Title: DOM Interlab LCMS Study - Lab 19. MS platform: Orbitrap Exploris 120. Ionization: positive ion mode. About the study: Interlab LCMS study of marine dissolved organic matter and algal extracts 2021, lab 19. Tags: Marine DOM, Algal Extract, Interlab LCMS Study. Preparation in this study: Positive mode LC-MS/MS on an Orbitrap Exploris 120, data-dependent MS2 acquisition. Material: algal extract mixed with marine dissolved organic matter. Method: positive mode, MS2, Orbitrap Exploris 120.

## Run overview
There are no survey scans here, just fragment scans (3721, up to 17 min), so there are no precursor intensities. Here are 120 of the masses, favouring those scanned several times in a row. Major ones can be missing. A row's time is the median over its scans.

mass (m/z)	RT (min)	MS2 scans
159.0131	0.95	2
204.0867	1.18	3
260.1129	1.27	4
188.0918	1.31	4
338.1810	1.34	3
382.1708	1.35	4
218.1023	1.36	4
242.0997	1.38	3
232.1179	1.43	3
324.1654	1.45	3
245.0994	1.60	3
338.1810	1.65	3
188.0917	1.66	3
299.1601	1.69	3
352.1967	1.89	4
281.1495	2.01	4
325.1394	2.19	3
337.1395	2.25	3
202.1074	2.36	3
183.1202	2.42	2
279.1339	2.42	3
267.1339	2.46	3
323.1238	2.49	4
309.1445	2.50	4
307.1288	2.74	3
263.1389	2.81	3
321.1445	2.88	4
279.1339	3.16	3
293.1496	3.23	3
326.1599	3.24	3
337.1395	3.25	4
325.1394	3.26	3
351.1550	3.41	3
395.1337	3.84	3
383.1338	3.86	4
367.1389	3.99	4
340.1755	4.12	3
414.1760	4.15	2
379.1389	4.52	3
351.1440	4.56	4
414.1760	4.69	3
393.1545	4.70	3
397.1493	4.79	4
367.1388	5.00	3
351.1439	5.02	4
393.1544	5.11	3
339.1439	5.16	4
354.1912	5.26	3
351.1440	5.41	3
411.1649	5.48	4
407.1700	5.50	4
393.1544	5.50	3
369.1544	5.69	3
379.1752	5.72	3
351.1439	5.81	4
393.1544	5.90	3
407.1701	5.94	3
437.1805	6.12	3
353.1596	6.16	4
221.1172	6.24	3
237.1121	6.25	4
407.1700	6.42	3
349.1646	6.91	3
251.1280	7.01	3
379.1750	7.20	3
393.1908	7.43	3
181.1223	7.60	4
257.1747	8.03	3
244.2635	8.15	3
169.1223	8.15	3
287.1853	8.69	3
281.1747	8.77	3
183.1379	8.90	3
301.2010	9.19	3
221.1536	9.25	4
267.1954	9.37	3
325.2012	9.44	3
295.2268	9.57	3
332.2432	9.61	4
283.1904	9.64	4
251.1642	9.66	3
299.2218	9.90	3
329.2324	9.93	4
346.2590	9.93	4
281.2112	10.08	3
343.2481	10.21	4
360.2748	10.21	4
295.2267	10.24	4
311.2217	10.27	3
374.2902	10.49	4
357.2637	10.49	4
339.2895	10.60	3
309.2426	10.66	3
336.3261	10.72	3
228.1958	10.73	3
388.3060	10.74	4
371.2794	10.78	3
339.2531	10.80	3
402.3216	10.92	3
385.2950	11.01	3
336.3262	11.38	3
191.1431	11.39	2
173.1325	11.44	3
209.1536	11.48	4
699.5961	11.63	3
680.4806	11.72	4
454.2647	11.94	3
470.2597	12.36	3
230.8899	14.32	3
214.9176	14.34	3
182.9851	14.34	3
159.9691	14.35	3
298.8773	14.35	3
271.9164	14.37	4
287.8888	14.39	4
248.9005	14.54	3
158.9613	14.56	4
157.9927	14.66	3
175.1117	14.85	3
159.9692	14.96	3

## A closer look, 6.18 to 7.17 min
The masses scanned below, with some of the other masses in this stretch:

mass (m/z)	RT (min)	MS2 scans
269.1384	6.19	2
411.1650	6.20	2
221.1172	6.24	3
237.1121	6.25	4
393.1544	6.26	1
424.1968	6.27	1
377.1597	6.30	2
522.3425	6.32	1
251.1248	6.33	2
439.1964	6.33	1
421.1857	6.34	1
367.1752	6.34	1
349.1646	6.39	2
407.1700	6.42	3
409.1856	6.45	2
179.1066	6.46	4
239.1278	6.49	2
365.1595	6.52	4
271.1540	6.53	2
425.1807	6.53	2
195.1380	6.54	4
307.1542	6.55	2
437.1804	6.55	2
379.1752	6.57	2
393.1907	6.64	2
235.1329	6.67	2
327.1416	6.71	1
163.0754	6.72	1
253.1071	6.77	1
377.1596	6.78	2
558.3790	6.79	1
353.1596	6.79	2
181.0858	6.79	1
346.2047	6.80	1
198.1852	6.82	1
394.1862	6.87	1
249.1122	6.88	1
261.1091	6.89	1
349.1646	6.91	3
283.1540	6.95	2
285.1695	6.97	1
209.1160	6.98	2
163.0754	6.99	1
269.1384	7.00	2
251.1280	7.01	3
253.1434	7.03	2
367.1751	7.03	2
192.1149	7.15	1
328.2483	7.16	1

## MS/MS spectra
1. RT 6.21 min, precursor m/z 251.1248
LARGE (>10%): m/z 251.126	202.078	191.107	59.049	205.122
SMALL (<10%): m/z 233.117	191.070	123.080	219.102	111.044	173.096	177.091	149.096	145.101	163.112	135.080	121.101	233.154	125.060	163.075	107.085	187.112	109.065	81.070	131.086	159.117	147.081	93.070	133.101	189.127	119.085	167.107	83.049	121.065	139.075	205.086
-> Ion C12H20NaO4+, likely [M+Na]+ of C12H20O4; structure open. This scan alone may not settle the call.
Fragment ions:
  m/z 251.126 C12H20NaO4+ precursor
  m/z 191.107 C12H15O2+
  m/z 177.091 C11H13O2+
  m/z 173.096 C12H13O+
  m/z 167.107 C10H15O2+ loss of C2H5NaO2
  m/z 163.112 C11H15O+
  m/z 163.075 C10H11O2+
  m/z 159.117 C12H15+
  m/z 149.096 C10H13O+
  m/z 147.081 C10H11O+
  m/z 145.101 C11H13+
  m/z 139.075 C8H11O2+
  m/z 135.080 C9H11O+
  m/z 133.101 C10H13+
  m/z 131.086 C10H11+
  m/z 125.060 C7H9O2+
  m/z 121.065 C8H9O+
  m/z 119.085 C9H11+
  m/z 111.044 C6H7O2+
  m/z 109.065 C7H9O+
  m/z 107.085 C8H11+
  m/z 93.070 C7H9+
  m/z 83.049 C5H7O+
  m/z 81.070 C6H9+
  m/z 59.049 C3H7O+

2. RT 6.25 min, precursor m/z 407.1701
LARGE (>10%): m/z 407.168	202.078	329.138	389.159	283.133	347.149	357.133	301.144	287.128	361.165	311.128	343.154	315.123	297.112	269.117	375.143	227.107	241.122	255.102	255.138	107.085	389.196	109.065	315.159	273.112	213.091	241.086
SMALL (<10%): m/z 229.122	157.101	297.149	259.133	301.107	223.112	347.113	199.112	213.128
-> Composition C21H27O8+; not identified further.
Fragment ions:
  m/z 407.168 C21H27O8+ precursor
  m/z 389.159 C21H25O7+ loss of H2O
  m/z 375.143 C20H23O7+ loss of CH4O
  m/z 361.165 C20H25O6+ loss of CH2O2
  m/z 357.133 C20H21O6+
  m/z 347.149 C19H23O6+ loss of C2H4O2
  m/z 347.113 C18H19O7+ loss of C3H8O
  m/z 343.154 C20H23O5+ loss of CH2O2 + H2O
  m/z 329.138 C19H21O5+ loss of C2H6O3
  m/z 315.159 C19H23O4+ loss of C2H4O4
  m/z 315.123 C18H19O5+ loss of C3H8O3
  m/z 311.128 C19H19O4+
  m/z 301.144 C18H21O4+
  m/z 301.107 C17H17O5+
  m/z 297.149 C19H21O3+
  m/z 297.112 C18H17O4+
  m/z 287.128 C17H19O4+
  m/z 283.133 C18H19O3+
  m/z 273.112 C16H17O4+
  m/z 269.117 C17H17O3+
  m/z 259.133 C16H19O3+
  m/z 255.138 C17H19O2+
  m/z 255.102 C16H15O3+
  m/z 241.122 C16H17O2+
  m/z 241.086 C15H13O3+
  m/z 229.122 C15H17O2+
  m/z 227.107 C15H15O2+
  m/z 223.112 C16H15O+
  m/z 213.128 C15H17O+
  m/z 213.091 C14H13O2+
  m/z 199.112 C14H15O+
  m/z 157.101 C12H13+
  m/z 109.065 C7H9O+
  m/z 107.085 C8H11+

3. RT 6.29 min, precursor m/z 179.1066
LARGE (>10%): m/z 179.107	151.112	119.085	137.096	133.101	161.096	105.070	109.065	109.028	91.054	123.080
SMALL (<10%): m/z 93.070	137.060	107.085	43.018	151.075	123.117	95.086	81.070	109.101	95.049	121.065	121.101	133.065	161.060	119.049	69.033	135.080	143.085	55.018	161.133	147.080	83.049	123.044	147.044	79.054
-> Composition C11H15O2+; not identified further.
Fragment ions:
  m/z 179.107 C11H15O2+ precursor
  m/z 161.096 C11H13O+ loss of H2O
  m/z 151.112 C10H15O+ loss of CO
  m/z 151.075 C9H11O2+ loss of C2H4
  m/z 147.080 C10H11O+ loss of CH4O
  m/z 143.085 C11H11+ loss of 2 H2O
  m/z 137.096 C9H13O+ loss of C2H2O
  m/z 137.060 C8H9O2+ loss of C3H6
  m/z 135.080 C9H11O+ loss of C2H4O
  m/z 133.101 C10H13+ loss of CH2O2
  m/z 133.065 C9H9O+ loss of C2H6O
  m/z 123.117 C9H15+ loss of C2O2
  m/z 123.044 C7H7O2+ loss of C4H8
  m/z 121.065 C8H9O+ loss of C3H6O
  m/z 119.085 C9H11+ loss of C2H4O2
  m/z 119.049 C8H7O+ loss of C3H8O
  m/z 109.101 C8H13+ loss of C3H2O2
  m/z 109.065 C7H9O+ loss of C4H6O
  m/z 109.028 C6H5O2+ loss of C5H10
  m/z 107.085 C8H11+ loss of C3H4O2
  m/z 105.070 C8H9+ loss of C3H6O2
  m/z 95.086 C7H11+ loss of C4H4O2
  m/z 95.049 C6H7O+ loss of C5H8O
  m/z 93.070 C7H9+ loss of C4H6O2
  m/z 91.054 C7H7+ loss of C4H8O2
  m/z 83.049 C5H7O+ loss of C6H8O
  m/z 81.070 C6H9+ loss of C5H6O2
  m/z 79.054 C6H7+
  m/z 69.033 C4H5O+
  m/z 55.018 C3H3O+
  m/z 43.018 C2H3O+

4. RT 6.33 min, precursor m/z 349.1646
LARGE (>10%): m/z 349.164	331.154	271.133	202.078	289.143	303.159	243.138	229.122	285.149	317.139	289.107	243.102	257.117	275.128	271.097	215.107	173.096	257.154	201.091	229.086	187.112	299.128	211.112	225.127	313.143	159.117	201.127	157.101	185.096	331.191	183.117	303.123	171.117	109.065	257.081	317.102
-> Composition C19H25O6+; not identified further.
Fragment ions:
  m/z 349.164 C19H25O6+ precursor
  m/z 331.154 C19H23O5+ loss of H2O
  m/z 317.139 C18H21O5+ loss of CH4O
  m/z 313.143 C19H21O4+ loss of 2 H2O
  m/z 303.159 C18H23O4+ loss of CH2O2
  m/z 303.123 C17H19O5+ loss of C2H6O
  m/z 299.128 C18H19O4+
  m/z 289.143 C17H21O4+ loss of C2H4O2
  m/z 289.107 C16H17O5+ loss of C3H8O
  m/z 285.149 C18H21O3+ loss of CH2O2 + H2O
  m/z 275.128 C16H19O4+ loss of C3H6O2
  m/z 271.133 C17H19O3+ loss of C2H6O3
  m/z 271.097 C16H15O4+
  m/z 257.154 C17H21O2+ loss of C2H4O4
  m/z 257.117 C16H17O3+ loss of C3H8O3
  m/z 243.138 C16H19O2+
  m/z 243.102 C15H15O3+
  m/z 229.122 C15H17O2+
  m/z 229.086 C14H13O3+
  m/z 225.127 C16H17O+
  m/z 215.107 C14H15O2+
  m/z 211.112 C15H15O+
  m/z 201.127 C14H17O+
  m/z 201.091 C13H13O2+
  m/z 187.112 C13H15O+
  m/z 185.096 C13H13O+
  m/z 183.117 C14H15+
  m/z 173.096 C12H13O+
  m/z 171.117 C13H15+
  m/z 159.117 C12H15+
  m/z 157.101 C12H13+
  m/z 109.065 C7H9O+

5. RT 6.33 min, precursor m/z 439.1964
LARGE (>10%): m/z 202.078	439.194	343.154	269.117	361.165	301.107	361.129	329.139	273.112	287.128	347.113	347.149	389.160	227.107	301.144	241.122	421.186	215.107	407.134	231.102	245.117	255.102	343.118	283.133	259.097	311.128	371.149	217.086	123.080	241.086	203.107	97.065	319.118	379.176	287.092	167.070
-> Ion formula probably C22H31O9+.
Fragment ions:
  m/z 439.194 C22H31O9+ precursor
  m/z 421.186 C22H29O8+ loss of H2O
  m/z 389.160 C21H25O7+
  m/z 379.176 C20H27O7+ loss of C2H4O2
  m/z 371.149 C21H23O6+
  m/z 361.165 C20H25O6+ loss of C2H6O3
  m/z 361.129 C19H21O7+
  m/z 347.149 C19H23O6+ loss of C3H8O3
  m/z 343.154 C20H23O5+
  m/z 343.118 C19H19O6+
  m/z 329.139 C19H21O5+
  m/z 319.118 C17H19O6+
  m/z 311.128 C19H19O4+
  m/z 301.144 C18H21O4+
  m/z 287.128 C17H19O4+
  m/z 273.112 C16H17O4+
  m/z 259.097 C15H15O4+
  m/z 245.117 C15H17O3+
  m/z 241.122 C16H17O2+
  m/z 241.086 C15H13O3+
  m/z 231.102 C14H15O3+
  m/z 227.107 C15H15O2+
  m/z 217.086 C13H13O3+
  m/z 215.107 C14H15O2+
  m/z 203.107 C13H15O2+
  m/z 167.070 C9H11O3+
  m/z 97.065 C6H9O+

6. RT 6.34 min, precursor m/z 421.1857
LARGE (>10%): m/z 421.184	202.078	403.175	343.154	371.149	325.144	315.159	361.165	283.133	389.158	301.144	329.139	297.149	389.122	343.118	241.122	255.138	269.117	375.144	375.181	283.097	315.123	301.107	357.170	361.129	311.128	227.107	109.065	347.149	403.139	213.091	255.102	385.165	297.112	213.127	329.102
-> Composition C22H29O8+; not identified further.
Fragment ions:
  m/z 421.184 C22H29O8+ precursor
  m/z 403.175 C22H27O7+ loss of H2O
  m/z 385.165 C22H25O6+ loss of 2 H2O
  m/z 375.181 C21H27O6+ loss of CH2O2
  m/z 375.144 C20H23O7+ loss of C2H6O
  m/z 371.149 C21H23O6+
  m/z 361.165 C20H25O6+ loss of C2H4O2
  m/z 361.129 C19H21O7+ loss of C3H8O
  m/z 357.170 C21H25O5+ loss of CH2O2 + H2O
  m/z 347.149 C19H23O6+ loss of C3H6O2
  m/z 343.154 C20H23O5+ loss of C2H6O3
  m/z 343.118 C19H19O6+
  m/z 329.139 C19H21O5+ loss of C3H8O3
  m/z 325.144 C20H21O4+
  m/z 315.159 C19H23O4+
  m/z 315.123 C18H19O5+
  m/z 311.128 C19H19O4+
  m/z 301.144 C18H21O4+
  m/z 301.107 C17H17O5+
  m/z 297.149 C19H21O3+
  m/z 283.133 C18H19O3+
  m/z 269.117 C17H17O3+
  m/z 255.138 C17H19O2+
  m/z 255.102 C16H15O3+
  m/z 241.122 C16H17O2+
  m/z 227.107 C15H15O2+
  m/z 213.127 C15H17O+
  m/z 213.091 C14H13O2+
  m/z 109.065 C7H9O+

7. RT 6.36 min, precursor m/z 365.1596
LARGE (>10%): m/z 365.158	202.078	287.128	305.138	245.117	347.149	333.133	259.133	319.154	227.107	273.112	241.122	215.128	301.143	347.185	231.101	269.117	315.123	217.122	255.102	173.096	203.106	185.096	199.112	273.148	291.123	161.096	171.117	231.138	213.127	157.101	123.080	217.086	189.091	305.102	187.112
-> Composition C19H25O7+; not identified further.
Fragment ions:
  m/z 365.158 C19H25O7+ precursor
  m/z 347.149 C19H23O6+ loss of H2O
  m/z 333.133 C18H21O6+ loss of CH4O
  m/z 319.154 C18H23O5+ loss of CH2O2
  m/z 315.123 C18H19O5+
  m/z 305.138 C17H21O5+ loss of C2H4O2
  m/z 305.102 C16H17O6+ loss of C3H8O
  m/z 301.143 C18H21O4+ loss of CH2O2 + H2O
  m/z 291.123 C16H19O5+ loss of C3H6O2
  m/z 287.128 C17H19O4+ loss of C2H6O3
  m/z 273.148 C17H21O3+ loss of C2H4O4
  m/z 273.112 C16H17O4+ loss of C3H8O3
  m/z 269.117 C17H17O3+
  m/z 259.133 C16H19O3+
  m/z 255.102 C16H15O3+
  m/z 245.117 C15H17O3+
  m/z 241.122 C16H17O2+
  m/z 231.138 C15H19O2+
  m/z 231.101 C14H15O3+
  m/z 227.107 C15H15O2+
  m/z 217.122 C14H17O2+
  m/z 217.086 C13H13O3+
  m/z 215.128 C11H19O4+
  m/z 213.127 C15H17O+
  m/z 203.106 C13H15O2+
  m/z 199.112 C14H15O+
  m/z 189.091 C12H13O2+
  m/z 187.112 C13H15O+
  m/z 185.096 C13H13O+
  m/z 173.096 C12H13O+
  m/z 171.117 C13H15+
  m/z 161.096 C11H13O+
  m/z 157.101 C12H13+

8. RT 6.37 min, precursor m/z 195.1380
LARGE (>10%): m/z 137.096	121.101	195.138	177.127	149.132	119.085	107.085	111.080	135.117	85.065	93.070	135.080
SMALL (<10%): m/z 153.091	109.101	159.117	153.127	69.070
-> Composition C12H19O2+; not identified further.
Fragment ions:
  m/z 195.138 C12H19O2+ precursor
  m/z 177.127 C12H17O+ loss of H2O
  m/z 159.117 C12H15+ loss of 2 H2O
  m/z 153.127 C10H17O+ loss of C2H2O
  m/z 153.091 C9H13O2+ loss of C3H6
  m/z 149.132 C11H17+ loss of CH2O2
  m/z 137.096 C9H13O+ loss of C3H6O
  m/z 135.117 C10H15+ loss of C2H4O2
  m/z 135.080 C9H11O+ loss of C3H8O
  m/z 119.085 C9H11+ loss of C3H8O2
  m/z 111.080 C7H11O+ loss of C5H8O
  m/z 109.101 C8H13+ loss of C4H6O2
  m/z 107.085 C8H11+ loss of C4H8O2
  m/z 93.070 C7H9+
  m/z 85.065 C5H9O+
  m/z 69.070 C5H9+

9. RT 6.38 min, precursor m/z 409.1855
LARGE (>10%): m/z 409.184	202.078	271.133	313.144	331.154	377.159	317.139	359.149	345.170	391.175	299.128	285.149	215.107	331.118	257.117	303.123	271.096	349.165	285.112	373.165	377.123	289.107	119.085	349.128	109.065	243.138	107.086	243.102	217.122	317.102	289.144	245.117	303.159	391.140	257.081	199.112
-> Ion C21H29O8+, likely [M+H]+ of C21H28O8; structure open.
Fragment ions:
  m/z 409.184 C21H29O8+ precursor
  m/z 391.175 C21H27O7+ loss of H2O
  m/z 377.159 C20H25O7+ loss of CH4O
  m/z 373.165 C21H25O6+ loss of 2 H2O
  m/z 359.149 C20H23O6+
  m/z 349.165 C19H25O6+ loss of C2H4O2
  m/z 349.128 C18H21O7+ loss of C3H8O
  m/z 345.170 C20H25O5+ loss of CH2O2 + H2O
  m/z 331.154 C19H23O5+ loss of C2H6O3
  m/z 331.118 C18H19O6+
  m/z 317.139 C18H21O5+ loss of C3H8O3
  m/z 313.144 C19H21O4+
  m/z 303.159 C18H23O4+
  m/z 303.123 C17H19O5+
  m/z 299.128 C18H19O4+
  m/z 289.144 C17H21O4+
  m/z 289.107 C16H17O5+
  m/z 285.149 C18H21O3+
  m/z 271.133 C17H19O3+
  m/z 257.117 C16H17O3+
  m/z 245.117 C15H17O3+
  m/z 243.138 C16H19O2+
  m/z 243.102 C15H15O3+
  m/z 217.122 C14H17O2+
  m/z 215.107 C14H15O2+
  m/z 199.112 C14H15O+
  m/z 119.085 C9H11+
  m/z 109.065 C7H9O+
  m/z 107.086 C8H11+

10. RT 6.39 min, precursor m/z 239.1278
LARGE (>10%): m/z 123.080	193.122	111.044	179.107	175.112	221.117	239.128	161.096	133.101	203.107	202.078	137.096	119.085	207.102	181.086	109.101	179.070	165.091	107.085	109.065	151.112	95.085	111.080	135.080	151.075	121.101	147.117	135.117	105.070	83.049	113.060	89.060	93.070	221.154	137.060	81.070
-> Ion C13H19O4+, likely [M+H]+ of C13H18O4; structure open.
Fragment ions:
  m/z 239.128 C13H19O4+ precursor
  m/z 221.117 C13H17O3+ loss of H2O
  m/z 207.102 C12H15O3+ loss of CH4O
  m/z 203.107 C13H15O2+ loss of 2 H2O
  m/z 193.122 C12H17O2+ loss of CH2O2
  m/z 181.086 C10H13O3+ loss of C3H6O
  m/z 179.107 C11H15O2+ loss of C2H4O2
  m/z 179.070 C10H11O3+ loss of C3H8O
  m/z 175.112 C12H15O+ loss of CH2O2 + H2O
  m/z 165.091 C10H13O2+ loss of C3H6O2
  m/z 161.096 C11H13O+ loss of C2H6O3
  m/z 151.112 C10H15O+ loss of C3H4O3
  m/z 151.075 C9H11O2+ loss of C4H8O2
  m/z 147.117 C11H15+ loss of C2H4O4
  m/z 137.096 C9H13O+
  m/z 137.060 C8H9O2+
  m/z 135.117 C10H15+
  m/z 135.080 C9H11O+
  m/z 133.101 C10H13+
  m/z 119.085 C9H11+
  m/z 113.060 C6H9O2+
  m/z 111.080 C7H11O+
  m/z 111.044 C6H7O2+
  m/z 109.101 C8H13+
  m/z 109.065 C7H9O+
  m/z 107.085 C8H11+
  m/z 105.070 C8H9+
  m/z 95.085 C7H11+
  m/z 93.070 C7H9+
  m/z 89.060 C4H9O2+
  m/z 83.049 C5H7O+
  m/z 81.070 C6H9+

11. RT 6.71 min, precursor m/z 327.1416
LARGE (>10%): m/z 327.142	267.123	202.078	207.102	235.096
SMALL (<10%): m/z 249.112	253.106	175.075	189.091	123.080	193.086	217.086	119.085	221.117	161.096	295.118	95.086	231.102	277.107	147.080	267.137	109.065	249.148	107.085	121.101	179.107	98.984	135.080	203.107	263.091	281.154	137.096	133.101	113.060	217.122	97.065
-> Likely calcium adduct ion: CaC14H27N2O2S+.

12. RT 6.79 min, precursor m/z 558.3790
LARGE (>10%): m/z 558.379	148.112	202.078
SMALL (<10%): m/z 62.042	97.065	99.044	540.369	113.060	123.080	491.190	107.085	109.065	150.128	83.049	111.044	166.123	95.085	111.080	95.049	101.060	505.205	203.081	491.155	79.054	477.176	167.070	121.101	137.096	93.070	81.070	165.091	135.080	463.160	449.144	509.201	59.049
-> Ion formula probably C33H52NO6+.
Fragment ions:
  m/z 558.379 C33H52NO6+ precursor
  m/z 540.369 C33H50NO5+ loss of H2O
  m/z 167.070 C9H11O3+
  m/z 166.123 C10H16NO+
  m/z 165.091 C10H13O2+
  m/z 150.128 C10H16N+
  m/z 148.112 C10H14N+
  m/z 137.096 C9H13O+
  m/z 135.080 C9H11O+
  m/z 113.060 C6H9O2+
  m/z 111.080 C7H11O+
  m/z 111.044 C6H7O2+
  m/z 109.065 C7H9O+
  m/z 107.085 C8H11+
  m/z 101.060 C5H9O2+
  m/z 99.044 C5H7O2+
  m/z 97.065 C6H9O+
  m/z 95.085 C7H11+
  m/z 95.049 C6H7O+
  m/z 93.070 C7H9+
  m/z 83.049 C5H7O+
  m/z 81.070 C6H9+
  m/z 79.054 C6H7+
  m/z 59.049 C3H7O+

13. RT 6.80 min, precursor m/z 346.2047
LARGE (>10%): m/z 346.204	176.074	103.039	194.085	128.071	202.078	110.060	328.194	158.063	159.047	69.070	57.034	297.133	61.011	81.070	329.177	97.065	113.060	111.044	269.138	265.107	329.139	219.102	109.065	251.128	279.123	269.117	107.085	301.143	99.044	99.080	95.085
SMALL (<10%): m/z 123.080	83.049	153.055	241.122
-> Ion formula probably C17H32NO4S+. This scan alone may not settle the call.
Fragment ions:
  m/z 346.204 C17H32NO4S+ precursor
  m/z 329.177 C17H29O4S+ loss of NH3
  m/z 328.194 C17H30NO3S+ loss of H2O
  m/z 194.085 C7H16NO3S+
  m/z 176.074 C7H14NO2S+
  m/z 159.047 C7H11O2S+
  m/z 158.063 C7H12NOS+
  m/z 153.055 C8H9O3+
  m/z 128.071 C6H10NO2+
  m/z 113.060 C6H9O2+
  m/z 111.044 C6H7O2+
  m/z 110.060 C6H8NO+
  m/z 109.065 C7H9O+
  m/z 107.085 C8H11+
  m/z 103.039 C4H7O3+
  m/z 99.080 C6H11O+
  m/z 99.044 C5H7O2+
  m/z 97.065 C6H9O+
  m/z 95.085 C7H11+
  m/z 83.049 C5H7O+
  m/z 81.070 C6H9+
  m/z 69.070 C5H9+
  m/z 61.011 C2H5S+
  m/z 57.034 C3H5O+

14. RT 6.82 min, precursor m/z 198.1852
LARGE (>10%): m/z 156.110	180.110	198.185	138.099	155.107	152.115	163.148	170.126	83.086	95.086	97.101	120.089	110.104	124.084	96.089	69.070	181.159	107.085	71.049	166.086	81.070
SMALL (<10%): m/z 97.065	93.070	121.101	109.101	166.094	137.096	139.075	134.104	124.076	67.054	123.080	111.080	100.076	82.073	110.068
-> Composition C12H24NO+; not identified further.

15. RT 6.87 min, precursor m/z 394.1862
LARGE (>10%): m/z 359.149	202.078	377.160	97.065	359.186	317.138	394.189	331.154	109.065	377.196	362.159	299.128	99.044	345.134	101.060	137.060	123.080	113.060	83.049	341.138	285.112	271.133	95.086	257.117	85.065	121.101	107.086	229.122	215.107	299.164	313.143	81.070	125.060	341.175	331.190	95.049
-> Ion formula probably C20H28NO7+. Another ion of the same compound would help confirm this.
Fragment ions:
  m/z 394.189 C20H28NO7+ precursor
  m/z 377.160 C20H25O7+ loss of NH3
  m/z 362.159 C19H24NO6+ loss of CH4O
  m/z 359.149 C20H23O6+ loss of H2O + NH3
  m/z 345.134 C19H21O6+
  m/z 341.138 C20H21O5+ loss of 2 H2O + NH3
  m/z 331.154 C19H23O5+ loss of CH5NO2
  m/z 317.138 C18H21O5+ loss of C2H7NO2
  m/z 313.143 C19H21O4+
  m/z 299.164 C19H23O3+ loss of CH5NO4
  m/z 299.128 C18H19O4+
  m/z 285.112 C17H17O4+
  m/z 271.133 C17H19O3+
  m/z 257.117 C16H17O3+
  m/z 229.122 C15H17O2+
  m/z 215.107 C14H15O2+
  m/z 137.060 C8H9O2+
  m/z 125.060 C7H9O2+
  m/z 113.060 C6H9O2+
  m/z 109.065 C7H9O+
  m/z 107.086 C8H11+
  m/z 101.060 C5H9O2+
  m/z 99.044 C5H7O2+
  m/z 97.065 C6H9O+
  m/z 95.086 C7H11+
  m/z 95.049 C6H7O+
  m/z 85.065 C5H9O+
  m/z 83.049 C5H7O+
  m/z 81.070 C6H9+

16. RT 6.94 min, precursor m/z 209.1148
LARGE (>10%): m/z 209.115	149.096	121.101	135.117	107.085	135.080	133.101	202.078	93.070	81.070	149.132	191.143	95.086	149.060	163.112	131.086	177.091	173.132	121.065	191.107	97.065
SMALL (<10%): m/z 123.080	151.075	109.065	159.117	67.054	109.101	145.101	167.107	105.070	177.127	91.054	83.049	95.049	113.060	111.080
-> Ion C10H18NaO3+, likely [M+Na]+ of C10H18O3; structure open.
Fragment ions:
  m/z 209.115 C10H18NaO3+ precursor
  m/z 167.107 C10H15O2+
  m/z 149.096 C10H13O+
  m/z 135.117 C10H15+
  m/z 135.080 C9H11O+
  m/z 133.101 C10H13+
  m/z 131.086 C10H11+
  m/z 121.065 C8H9O+
  m/z 113.060 C6H9O2+ loss of C4H9NaO
  m/z 111.080 C7H11O+ loss of C3H7NaO2
  m/z 109.101 C8H13+
  m/z 109.065 C7H9O+
  m/z 107.085 C8H11+
  m/z 105.070 C8H9+
  m/z 97.065 C6H9O+
  m/z 95.086 C7H11+
  m/z 95.049 C6H7O+
  m/z 93.070 C7H9+
  m/z 91.054 C7H7+
  m/z 83.049 C5H7O+
  m/z 81.070 C6H9+
  m/z 67.054 C5H7+

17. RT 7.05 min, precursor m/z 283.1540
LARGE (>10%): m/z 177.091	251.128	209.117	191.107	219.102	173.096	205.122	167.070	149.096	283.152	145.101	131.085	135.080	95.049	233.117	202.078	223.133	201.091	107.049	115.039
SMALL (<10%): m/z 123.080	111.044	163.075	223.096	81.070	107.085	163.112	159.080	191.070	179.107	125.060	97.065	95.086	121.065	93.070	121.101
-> Ion C15H23O5+, likely [M+H]+ of C15H22O5; structure open.
Fragment ions:
  m/z 283.152 C15H23O5+ precursor
  m/z 251.128 C14H19O4+ loss of CH4O
  m/z 233.117 C14H17O3+
  m/z 223.133 C13H19O3+ loss of C2H4O2
  m/z 223.096 C12H15O4+ loss of C3H8O
  m/z 219.102 C13H15O3+
  m/z 209.117 C12H17O3+ loss of C3H6O2
  m/z 205.122 C13H17O2+ loss of C2H6O3
  m/z 201.091 C13H13O2+
  m/z 191.107 C12H15O2+ loss of C3H8O3
  m/z 179.107 C11H15O2+
  m/z 177.091 C11H13O2+
  m/z 173.096 C12H13O+
  m/z 167.070 C9H11O3+
  m/z 163.112 C11H15O+
  m/z 163.075 C10H11O2+
  m/z 149.096 C10H13O+
  m/z 145.101 C11H13+
  m/z 135.080 C9H11O+
  m/z 131.085 C10H11+
  m/z 125.060 C7H9O2+
  m/z 121.065 C8H9O+
  m/z 115.039 C5H7O3+
  m/z 111.044 C6H7O2+
  m/z 107.085 C8H11+
  m/z 107.049 C7H7O+
  m/z 97.065 C6H9O+
  m/z 95.086 C7H11+
  m/z 95.049 C6H7O+
  m/z 93.070 C7H9+
  m/z 81.070 C6H9+

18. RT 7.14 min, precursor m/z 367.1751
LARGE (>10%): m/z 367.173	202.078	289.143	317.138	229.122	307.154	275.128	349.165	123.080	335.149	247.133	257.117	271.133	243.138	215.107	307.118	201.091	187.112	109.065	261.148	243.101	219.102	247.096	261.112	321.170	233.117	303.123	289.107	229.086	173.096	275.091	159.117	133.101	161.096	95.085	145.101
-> Ion C19H27O7+, likely [M+H]+ of C19H26O7; structure open.
Fragment ions:
  m/z 367.173 C19H27O7+ precursor
  m/z 349.165 C19H25O6+ loss of H2O
  m/z 335.149 C18H23O6+ loss of CH4O
  m/z 321.170 C18H25O5+ loss of CH2O2
  m/z 317.138 C18H21O5+
  m/z 307.154 C17H23O5+ loss of C2H4O2
  m/z 307.118 C16H19O6+ loss of C3H8O
  m/z 303.123 C17H19O5+
  m/z 289.143 C17H21O4+ loss of C2H6O3
  m/z 289.107 C16H17O5+
  m/z 275.128 C16H19O4+ loss of C3H8O3
  m/z 271.133 C17H19O3+
  m/z 261.148 C16H21O3+
  m/z 261.112 C15H17O4+
  m/z 257.117 C16H17O3+
  m/z 247.133 C15H19O3+
  m/z 247.096 C14H15O4+
  m/z 243.138 C16H19O2+
  m/z 233.117 C14H17O3+
  m/z 229.122 C15H17O2+
  m/z 219.102 C13H15O3+
  m/z 215.107 C14H15O2+
  m/z 201.091 C13H13O2+
  m/z 187.112 C13H15O+
  m/z 173.096 C12H13O+
  m/z 161.096 C11H13O+
  m/z 159.117 C12H15+
  m/z 145.101 C11H13+
  m/z 133.101 C10H13+
  m/z 109.065 C7H9O+
  m/z 95.085 C7H11+

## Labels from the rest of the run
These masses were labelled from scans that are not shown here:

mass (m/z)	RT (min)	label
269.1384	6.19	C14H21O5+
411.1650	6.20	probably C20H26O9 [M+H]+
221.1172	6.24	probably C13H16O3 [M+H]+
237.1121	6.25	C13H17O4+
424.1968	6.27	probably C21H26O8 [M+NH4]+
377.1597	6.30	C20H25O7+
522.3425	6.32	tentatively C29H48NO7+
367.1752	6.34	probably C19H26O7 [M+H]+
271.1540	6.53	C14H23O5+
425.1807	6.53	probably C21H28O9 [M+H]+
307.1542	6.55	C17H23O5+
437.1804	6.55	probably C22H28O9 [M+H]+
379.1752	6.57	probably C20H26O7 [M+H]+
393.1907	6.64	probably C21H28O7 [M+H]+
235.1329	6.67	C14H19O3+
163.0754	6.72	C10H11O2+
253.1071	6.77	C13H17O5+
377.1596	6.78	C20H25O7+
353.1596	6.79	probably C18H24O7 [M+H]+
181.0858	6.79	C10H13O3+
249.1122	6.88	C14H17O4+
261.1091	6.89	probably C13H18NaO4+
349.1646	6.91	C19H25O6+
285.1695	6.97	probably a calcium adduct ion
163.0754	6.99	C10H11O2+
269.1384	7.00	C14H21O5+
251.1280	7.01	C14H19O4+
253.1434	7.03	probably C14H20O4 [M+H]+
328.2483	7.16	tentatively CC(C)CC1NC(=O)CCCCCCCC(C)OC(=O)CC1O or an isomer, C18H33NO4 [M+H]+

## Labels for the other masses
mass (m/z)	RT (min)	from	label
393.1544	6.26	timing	probably [M+H-H2O]+ of the molecule that gives 411.1650 (C20H26O9)
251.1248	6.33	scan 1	probably C12H20O4 [M+Na]+
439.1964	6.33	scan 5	tentatively C22H31O9+
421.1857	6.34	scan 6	C22H29O8+
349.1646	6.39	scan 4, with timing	probably [M+H-H2O]+ of the molecule that gives 367.1752 (C19H26O7)
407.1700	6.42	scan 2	C21H27O8+
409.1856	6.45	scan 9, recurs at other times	probably C21H28O8 [M+H]+ (perhaps background, or a peak's tail)
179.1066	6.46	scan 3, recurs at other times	C11H15O2+ (perhaps background, or a peak's tail)
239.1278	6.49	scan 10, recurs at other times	probably C13H18O4 [M+H]+ (perhaps background, or a peak's tail)
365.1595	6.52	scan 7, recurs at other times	C19H25O7+ (perhaps background, or a peak's tail)
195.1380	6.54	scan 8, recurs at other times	C12H19O2+ (perhaps background, or a peak's tail)
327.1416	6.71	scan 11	probably a calcium adduct ion
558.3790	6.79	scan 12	tentatively C33H52NO6+
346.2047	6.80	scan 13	tentatively C17H32NO4S+
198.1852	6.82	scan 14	probably C12H24NO+
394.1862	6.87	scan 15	tentatively C20H28NO7+
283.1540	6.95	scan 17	probably C15H22O5 [M+H]+
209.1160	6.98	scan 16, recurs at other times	probably C10H18O3 [M+Na]+ (perhaps background, or a peak's tail)
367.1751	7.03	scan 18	probably C19H26O7 [M+H]+
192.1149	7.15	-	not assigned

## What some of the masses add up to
- At 6.20 min, 2 masses probably come from one molecule, C20H26O9: 411.1650 [M+H]+ and 393.1544 [M+H-H2O]+.
- At 6.34 min, 2 masses probably come from one molecule, C19H26O7: 367.1752 [M+H]+ and 349.1646 [M+H-H2O]+.